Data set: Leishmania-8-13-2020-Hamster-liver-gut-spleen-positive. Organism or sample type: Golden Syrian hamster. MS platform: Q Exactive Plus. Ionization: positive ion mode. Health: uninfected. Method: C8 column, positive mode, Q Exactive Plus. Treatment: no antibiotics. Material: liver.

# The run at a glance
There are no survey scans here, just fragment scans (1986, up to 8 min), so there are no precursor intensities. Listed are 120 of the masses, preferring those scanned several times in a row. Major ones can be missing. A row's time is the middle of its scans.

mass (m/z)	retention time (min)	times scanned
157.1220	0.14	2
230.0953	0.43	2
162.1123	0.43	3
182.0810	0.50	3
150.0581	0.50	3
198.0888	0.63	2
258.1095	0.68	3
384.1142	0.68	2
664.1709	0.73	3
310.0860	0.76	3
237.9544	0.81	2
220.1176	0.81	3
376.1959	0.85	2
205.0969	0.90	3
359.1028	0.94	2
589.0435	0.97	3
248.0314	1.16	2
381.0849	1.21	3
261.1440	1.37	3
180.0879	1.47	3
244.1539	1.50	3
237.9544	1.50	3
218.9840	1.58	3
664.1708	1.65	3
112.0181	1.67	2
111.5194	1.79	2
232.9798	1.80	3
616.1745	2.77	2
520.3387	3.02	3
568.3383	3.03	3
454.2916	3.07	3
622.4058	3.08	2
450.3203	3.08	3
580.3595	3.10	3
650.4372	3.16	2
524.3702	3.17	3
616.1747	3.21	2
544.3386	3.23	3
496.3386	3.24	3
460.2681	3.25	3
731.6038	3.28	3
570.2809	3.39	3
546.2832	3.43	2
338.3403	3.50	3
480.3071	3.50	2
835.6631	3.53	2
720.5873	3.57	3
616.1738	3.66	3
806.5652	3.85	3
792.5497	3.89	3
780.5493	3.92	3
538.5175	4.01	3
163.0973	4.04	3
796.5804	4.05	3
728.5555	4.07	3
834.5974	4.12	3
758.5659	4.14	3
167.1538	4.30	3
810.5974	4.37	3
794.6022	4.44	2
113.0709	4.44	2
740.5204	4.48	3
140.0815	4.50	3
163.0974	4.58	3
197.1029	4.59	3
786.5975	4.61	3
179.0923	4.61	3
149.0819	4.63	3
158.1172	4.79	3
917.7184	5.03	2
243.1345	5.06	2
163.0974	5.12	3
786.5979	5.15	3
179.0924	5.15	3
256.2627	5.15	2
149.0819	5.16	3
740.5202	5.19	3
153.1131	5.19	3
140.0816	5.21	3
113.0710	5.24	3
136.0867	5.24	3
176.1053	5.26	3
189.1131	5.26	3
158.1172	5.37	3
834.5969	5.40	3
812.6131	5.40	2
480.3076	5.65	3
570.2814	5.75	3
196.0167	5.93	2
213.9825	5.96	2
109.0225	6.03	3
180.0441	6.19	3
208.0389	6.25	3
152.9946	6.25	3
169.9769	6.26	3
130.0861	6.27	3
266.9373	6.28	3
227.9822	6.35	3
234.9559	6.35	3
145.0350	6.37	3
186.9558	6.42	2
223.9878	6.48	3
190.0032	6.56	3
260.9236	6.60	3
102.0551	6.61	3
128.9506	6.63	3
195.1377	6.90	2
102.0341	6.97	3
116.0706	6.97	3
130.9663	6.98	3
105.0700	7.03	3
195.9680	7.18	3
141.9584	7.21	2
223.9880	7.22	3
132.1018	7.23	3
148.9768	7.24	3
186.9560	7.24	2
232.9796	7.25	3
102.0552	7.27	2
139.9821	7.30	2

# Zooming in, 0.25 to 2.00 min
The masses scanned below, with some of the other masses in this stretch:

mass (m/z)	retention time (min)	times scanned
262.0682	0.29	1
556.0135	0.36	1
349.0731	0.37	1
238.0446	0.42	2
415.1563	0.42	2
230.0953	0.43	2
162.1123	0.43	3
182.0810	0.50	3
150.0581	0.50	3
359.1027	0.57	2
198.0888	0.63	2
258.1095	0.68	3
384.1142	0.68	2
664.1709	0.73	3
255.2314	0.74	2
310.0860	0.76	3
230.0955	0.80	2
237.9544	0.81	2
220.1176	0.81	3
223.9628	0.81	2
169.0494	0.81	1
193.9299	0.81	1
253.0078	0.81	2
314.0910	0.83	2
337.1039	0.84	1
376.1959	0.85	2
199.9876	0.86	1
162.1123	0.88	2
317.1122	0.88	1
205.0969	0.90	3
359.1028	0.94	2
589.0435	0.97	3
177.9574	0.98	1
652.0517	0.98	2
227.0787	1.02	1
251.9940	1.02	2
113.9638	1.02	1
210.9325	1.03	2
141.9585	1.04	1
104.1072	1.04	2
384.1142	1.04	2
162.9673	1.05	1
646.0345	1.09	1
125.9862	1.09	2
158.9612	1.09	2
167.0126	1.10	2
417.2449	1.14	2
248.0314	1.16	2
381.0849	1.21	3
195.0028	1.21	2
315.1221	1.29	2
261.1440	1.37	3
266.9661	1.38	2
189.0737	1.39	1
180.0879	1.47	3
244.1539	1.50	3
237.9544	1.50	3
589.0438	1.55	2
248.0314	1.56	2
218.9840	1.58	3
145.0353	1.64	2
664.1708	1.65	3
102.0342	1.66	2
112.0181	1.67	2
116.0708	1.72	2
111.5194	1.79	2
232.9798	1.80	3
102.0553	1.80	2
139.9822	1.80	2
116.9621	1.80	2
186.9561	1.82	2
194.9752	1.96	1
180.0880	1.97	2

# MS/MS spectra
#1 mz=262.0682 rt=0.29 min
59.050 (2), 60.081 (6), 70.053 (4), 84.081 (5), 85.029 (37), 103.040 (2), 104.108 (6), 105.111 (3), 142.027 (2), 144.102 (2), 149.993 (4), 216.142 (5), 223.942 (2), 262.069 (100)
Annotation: Best ion formula, uncertain: C8H17KNO6+. Another ion of the same compound would help confirm this.
Peaks:
  262.069 precursor
  144.102 C7H14NO2+ (loss of CH3KO4)
  142.027 C4H9KNO2+ (loss of C4H8O4)
  104.108 C5H14NO+ (loss of C3H3KO5)
  103.040 C4H7O3+ (loss of C4H10KNO3)
  85.029 C4H5O2+
  84.081 C5H10N+ (loss of C3H7KO6)
  60.081 C3H10N+
  59.050 C3H7O+

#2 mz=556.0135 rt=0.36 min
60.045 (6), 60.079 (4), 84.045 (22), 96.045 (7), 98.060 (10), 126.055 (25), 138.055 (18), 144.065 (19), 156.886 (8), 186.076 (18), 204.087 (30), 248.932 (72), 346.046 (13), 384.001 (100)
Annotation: By mass alone: 144.065 C6H10NO3+, 98.060 C5H8NO+, 96.045 C5H6NO+, 84.045 C4H6NO+, 60.045 C2H6NO+.

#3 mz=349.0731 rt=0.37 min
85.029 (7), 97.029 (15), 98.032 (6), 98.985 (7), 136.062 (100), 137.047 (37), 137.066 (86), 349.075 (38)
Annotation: [M+H]+ of C10H14N5O7P, probably adenosine 5'-monophosphate, Nc1ncnc2c1ncn2C1OC(COP(=O)(O)O)C(O)C1O. Likely class: Purine nucleotides. The selected precursor is its M+1 isotope peak.

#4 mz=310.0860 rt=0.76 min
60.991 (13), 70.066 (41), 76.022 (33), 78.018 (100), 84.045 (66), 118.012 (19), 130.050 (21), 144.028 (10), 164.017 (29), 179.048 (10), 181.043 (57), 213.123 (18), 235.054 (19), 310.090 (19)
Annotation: By mass alone: 130.050 C5H8NO3+, 84.045 C4H6NO+, 70.066 C4H8N+.

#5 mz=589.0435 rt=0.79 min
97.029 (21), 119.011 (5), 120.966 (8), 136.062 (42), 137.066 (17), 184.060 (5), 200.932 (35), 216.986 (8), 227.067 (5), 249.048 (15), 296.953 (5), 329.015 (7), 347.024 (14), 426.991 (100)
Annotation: [M+Na]+ of C15H24N2O17P2; a weak lead is Uridine diphosphate glucose, O=c1nc(O)ccn1C1OC(COP(=O)(O)OP(=O)(O)OC2OC(CO)C(O)C(O)C2O)C(O)C1O or something close to it.

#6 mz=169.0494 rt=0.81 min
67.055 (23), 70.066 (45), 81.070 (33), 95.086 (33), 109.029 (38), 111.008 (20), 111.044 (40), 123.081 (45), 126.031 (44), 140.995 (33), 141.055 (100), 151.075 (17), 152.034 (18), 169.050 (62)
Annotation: Losses from the precursor: CO to 141.055, C2H4O2 to 109.029. By mass alone: 111.044 C6H7O2+, 111.008 C5H3O3+, 109.029 C6H5O2+, 81.070 C6H9+, 67.055 C5H7+.

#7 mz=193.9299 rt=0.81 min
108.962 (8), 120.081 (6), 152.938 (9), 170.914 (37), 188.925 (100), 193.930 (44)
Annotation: Reads as inorganic or metal-containing ion.

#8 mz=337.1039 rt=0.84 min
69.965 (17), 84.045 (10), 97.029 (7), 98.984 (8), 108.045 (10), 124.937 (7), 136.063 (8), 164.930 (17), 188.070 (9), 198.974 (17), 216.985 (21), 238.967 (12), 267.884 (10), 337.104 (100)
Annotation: Composition C18H18NaO5+; not identified further. Another ion of the same compound would help confirm this. Some main peaks are unassigned, so the spectrum may be mixed.

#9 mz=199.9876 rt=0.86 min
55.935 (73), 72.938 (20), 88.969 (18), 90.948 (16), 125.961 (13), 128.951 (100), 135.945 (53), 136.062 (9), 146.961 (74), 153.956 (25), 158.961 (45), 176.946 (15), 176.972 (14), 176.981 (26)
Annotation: Reads as inorganic or metal-containing ion.

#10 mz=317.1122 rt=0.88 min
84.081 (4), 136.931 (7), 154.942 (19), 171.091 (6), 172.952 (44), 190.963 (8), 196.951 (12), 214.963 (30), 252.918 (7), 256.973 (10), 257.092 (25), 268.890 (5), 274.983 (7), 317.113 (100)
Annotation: Losses from the precursor: C2H4O2 to 257.092. By mass alone: 171.091 C11H11N2+, 84.081 C5H10N+.

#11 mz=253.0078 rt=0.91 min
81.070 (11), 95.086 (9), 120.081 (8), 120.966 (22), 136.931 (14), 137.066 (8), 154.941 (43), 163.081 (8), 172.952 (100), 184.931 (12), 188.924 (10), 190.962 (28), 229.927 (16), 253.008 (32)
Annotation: Likely formula C5H11O8P ([M+Na]+, ion C5H11NaO8P+). Some main peaks are unassigned, so the spectrum may be mixed.

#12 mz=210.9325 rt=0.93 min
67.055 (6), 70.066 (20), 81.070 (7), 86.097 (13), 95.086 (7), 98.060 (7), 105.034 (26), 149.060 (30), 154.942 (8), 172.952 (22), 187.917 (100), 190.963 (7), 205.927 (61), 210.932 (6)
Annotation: No annotation.

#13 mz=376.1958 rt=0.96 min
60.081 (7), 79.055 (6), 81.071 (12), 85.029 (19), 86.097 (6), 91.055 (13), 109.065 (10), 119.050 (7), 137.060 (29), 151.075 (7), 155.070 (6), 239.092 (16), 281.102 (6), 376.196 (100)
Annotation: Best ion formula, uncertain: C17H30NO8+.
Peaks:
  376.196 precursor
  281.102 C14H17O6+
  155.070 C8H11O3+
  151.075 C9H11O2+
  137.060 C8H9O2+
  119.050 C8H7O+
  109.065 C7H9O+
  91.055 C7H7+
  86.097 C5H12N+
  85.029 C4H5O2+
  81.071 C6H9+
  79.055 C6H7+
  60.081 C3H10N+

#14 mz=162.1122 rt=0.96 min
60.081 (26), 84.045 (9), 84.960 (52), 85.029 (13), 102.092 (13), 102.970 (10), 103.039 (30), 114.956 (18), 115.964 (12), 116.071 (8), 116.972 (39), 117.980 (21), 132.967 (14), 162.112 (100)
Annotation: Composition C7H16NO3+; not identified further.

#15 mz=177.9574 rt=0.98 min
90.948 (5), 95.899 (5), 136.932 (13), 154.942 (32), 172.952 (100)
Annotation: Reads as inorganic or metal-containing ion.

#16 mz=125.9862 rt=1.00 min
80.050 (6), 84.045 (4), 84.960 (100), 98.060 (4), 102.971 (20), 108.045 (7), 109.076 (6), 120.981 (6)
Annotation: Likely calcium adduct ion: CaC3H4NO2+.

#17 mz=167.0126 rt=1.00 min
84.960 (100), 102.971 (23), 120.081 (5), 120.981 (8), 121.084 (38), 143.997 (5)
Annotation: Reads as inorganic or metal-containing ion. This scan alone may not settle the call.

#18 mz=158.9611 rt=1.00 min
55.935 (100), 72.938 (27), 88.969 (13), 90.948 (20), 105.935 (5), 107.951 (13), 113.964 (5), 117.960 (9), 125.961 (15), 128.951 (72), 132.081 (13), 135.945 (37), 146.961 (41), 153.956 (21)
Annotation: Reads as inorganic or metal-containing ion.

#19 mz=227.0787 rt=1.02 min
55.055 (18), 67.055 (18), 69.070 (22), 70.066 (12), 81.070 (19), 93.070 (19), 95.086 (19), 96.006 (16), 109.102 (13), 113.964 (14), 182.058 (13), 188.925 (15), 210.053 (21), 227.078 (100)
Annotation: Likely formula C11H12N2O2 ([M+Na]+, ion C11H12N2NaO2+). This scan alone may not settle the call.
Peaks:
  227.078 precursor
  210.053 C11H9NNaO2+ (loss of NH3)
  182.058 C10H9NNaO+ (loss of CH3NO)
  96.006 C2H3NNaO2+ (loss of C9H9N)
  95.086 C7H11+ (loss of C4HN2NaO2)
  93.070 C7H9+ (loss of C4H3N2NaO2)
  81.070 C6H9+ (loss of C5H3N2NaO2)
  70.066 C4H8N+ (loss of C7H4NNaO2)
  69.070 C5H9+ (loss of C6H3N2NaO2)
  67.055 C5H7+ (loss of C6H5N2NaO2)
  55.055 C4H7+ (loss of C7H5N2NaO2)
Possible structures for C11H12N2O2 [M+Na]+ (probability):
  Tryptophan, NC(Cc1c[nH]c2ccccc12)C(=O)O, p=0.27
  not listed, p=0.73

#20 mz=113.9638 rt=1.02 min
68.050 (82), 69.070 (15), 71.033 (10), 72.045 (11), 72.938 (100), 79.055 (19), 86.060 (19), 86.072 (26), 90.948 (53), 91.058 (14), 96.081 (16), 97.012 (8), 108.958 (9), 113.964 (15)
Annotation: Likely iron adduct ion: FeC2H4NO+.

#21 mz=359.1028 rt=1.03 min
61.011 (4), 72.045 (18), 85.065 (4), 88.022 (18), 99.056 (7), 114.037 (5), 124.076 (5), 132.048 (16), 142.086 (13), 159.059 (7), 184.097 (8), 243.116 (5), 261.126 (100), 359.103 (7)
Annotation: [M+H]+ of C11H23N2O7PS, probably Phosphopantetheine, CC(C)(COP(=O)(O)O)C(O)C(=O)NCCC(=O)NCCS. Likely class: Organic phosphoric acids and derivatives.
Peaks:
  359.103 precursor
  261.126 C11H21N2O3S+ (piece *CC(C)(C)C(O)C(=O)NCCC(=O)NCCS)
  184.097 C9H14NO3+
  159.059 C6H11N2OS+
  142.086 C7H12NO2+
  132.048 C5H10NOS+ (piece *CCC(=O)NCCS)
  124.076 C7H10NO+
  114.037 C5H8NS+
  99.056 C4H7N2O+
  88.022 C3H6NS+
  85.065 C5H9O+
  72.045 C3H6NO+
  61.011 C2H5S+
Possible structures for C11H23N2O7PS [M+H]+ (probability):
  Phosphopantetheine, CC(C)(COP(=O)(O)O)C(O)C(=O)NCCC(=O)NCCS, p=0.80
  not listed, p=0.20

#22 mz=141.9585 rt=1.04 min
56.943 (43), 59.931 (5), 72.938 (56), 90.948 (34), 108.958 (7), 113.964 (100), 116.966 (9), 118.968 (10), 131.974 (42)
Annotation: Reads as inorganic or metal-containing ion.

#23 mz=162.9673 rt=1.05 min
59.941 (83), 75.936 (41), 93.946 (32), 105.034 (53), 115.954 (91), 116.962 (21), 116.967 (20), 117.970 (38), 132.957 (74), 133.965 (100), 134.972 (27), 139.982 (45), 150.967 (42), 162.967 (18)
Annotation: Reads as inorganic or metal-containing ion.

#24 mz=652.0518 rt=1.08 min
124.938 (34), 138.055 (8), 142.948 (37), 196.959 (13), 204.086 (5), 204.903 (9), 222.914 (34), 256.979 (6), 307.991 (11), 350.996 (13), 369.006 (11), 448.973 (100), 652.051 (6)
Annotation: Reads as inorganic or metal-containing ion.

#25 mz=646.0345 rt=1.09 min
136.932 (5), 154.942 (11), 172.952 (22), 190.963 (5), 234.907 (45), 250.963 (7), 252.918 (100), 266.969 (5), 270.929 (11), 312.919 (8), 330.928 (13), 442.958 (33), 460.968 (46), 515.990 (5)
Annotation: Reads as inorganic or metal-containing ion.

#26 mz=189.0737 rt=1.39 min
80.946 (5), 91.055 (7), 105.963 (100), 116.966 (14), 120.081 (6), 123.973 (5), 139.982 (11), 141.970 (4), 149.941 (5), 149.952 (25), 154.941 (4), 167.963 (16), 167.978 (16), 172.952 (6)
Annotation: By mass alone: 91.055 C7H7+.

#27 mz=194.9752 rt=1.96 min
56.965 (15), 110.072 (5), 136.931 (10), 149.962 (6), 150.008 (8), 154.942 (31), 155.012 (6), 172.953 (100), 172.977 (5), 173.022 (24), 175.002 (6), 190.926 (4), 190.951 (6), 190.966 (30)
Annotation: Reads as inorganic or metal-containing ion.

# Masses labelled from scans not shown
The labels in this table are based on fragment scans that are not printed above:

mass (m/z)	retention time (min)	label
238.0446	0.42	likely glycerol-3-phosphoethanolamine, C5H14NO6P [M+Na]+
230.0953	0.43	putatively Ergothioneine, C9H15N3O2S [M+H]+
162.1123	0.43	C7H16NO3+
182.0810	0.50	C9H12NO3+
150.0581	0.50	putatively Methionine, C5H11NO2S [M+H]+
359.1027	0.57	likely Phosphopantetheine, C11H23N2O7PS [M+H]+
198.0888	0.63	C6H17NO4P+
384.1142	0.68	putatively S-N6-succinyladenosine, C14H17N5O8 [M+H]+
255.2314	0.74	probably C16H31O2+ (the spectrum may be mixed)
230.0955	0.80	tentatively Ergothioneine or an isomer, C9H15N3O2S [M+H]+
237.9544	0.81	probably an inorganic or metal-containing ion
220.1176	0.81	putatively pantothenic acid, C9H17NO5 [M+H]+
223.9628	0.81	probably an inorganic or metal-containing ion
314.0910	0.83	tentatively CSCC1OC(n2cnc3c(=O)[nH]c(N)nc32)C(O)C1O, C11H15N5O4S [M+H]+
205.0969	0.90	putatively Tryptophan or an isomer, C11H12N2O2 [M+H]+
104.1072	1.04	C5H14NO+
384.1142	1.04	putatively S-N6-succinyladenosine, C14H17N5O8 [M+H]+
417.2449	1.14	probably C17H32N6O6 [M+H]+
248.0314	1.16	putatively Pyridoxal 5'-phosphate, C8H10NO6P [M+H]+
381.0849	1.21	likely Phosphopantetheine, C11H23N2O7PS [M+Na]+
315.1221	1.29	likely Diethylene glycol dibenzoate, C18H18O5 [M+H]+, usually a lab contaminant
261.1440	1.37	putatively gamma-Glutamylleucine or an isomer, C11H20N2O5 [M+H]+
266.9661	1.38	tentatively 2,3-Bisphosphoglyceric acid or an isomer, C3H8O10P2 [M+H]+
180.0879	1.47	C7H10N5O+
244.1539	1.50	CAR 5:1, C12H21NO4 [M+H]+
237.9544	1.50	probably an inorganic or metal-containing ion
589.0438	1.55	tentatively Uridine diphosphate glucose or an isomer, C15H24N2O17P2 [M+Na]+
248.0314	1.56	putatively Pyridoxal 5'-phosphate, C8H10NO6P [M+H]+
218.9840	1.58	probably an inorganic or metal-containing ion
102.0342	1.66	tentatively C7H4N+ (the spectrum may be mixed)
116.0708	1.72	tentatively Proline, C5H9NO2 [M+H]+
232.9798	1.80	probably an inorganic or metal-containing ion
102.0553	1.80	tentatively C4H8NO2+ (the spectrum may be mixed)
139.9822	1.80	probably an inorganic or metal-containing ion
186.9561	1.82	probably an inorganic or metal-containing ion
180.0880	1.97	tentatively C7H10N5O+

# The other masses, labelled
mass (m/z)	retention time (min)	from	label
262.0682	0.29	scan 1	tentatively C8H17KNO6+
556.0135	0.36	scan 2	not assigned
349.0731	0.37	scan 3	perhaps an isotope peak of C10H15N5O7P+
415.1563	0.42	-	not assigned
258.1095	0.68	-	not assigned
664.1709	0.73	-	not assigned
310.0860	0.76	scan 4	not assigned
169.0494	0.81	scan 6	not assigned
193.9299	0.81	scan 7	probably an inorganic or metal-containing ion
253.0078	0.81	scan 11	probably C5H11O8P [M+Na]+ (the spectrum may be mixed)
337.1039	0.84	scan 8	probably C18H18NaO5+ (the spectrum may be mixed)
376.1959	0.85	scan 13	tentatively C17H30NO8+
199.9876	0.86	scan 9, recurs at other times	probably an inorganic or metal-containing ion (perhaps background, or a peak's tail)
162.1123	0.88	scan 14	probably C7H16NO3+
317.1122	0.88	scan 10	not assigned
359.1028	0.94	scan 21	likely Phosphopantetheine, C11H23N2O7PS [M+H]+
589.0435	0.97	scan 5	tentatively Uridine diphosphate glucose or an isomer, C15H24N2O17P2 [M+Na]+
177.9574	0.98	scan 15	probably an inorganic or metal-containing ion
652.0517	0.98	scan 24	probably an inorganic or metal-containing ion
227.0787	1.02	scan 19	probably C11H12N2O2 [M+Na]+
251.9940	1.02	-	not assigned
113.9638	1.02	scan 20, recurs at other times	probably an iron adduct ion (perhaps background, or a peak's tail)
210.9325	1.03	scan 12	not assigned
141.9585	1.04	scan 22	probably an inorganic or metal-containing ion
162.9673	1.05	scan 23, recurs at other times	probably an inorganic or metal-containing ion (perhaps background, or a peak's tail)
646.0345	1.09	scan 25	probably an inorganic or metal-containing ion
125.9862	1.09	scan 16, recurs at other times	probably a calcium adduct ion (perhaps background, or a peak's tail)
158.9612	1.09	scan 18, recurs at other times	probably an inorganic or metal-containing ion (perhaps background, or a peak's tail)
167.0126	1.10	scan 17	probably an inorganic or metal-containing ion
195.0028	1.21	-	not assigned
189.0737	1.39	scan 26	not assigned
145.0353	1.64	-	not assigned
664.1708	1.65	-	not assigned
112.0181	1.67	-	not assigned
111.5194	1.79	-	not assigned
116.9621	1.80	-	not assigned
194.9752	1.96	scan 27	probably an inorganic or metal-containing ion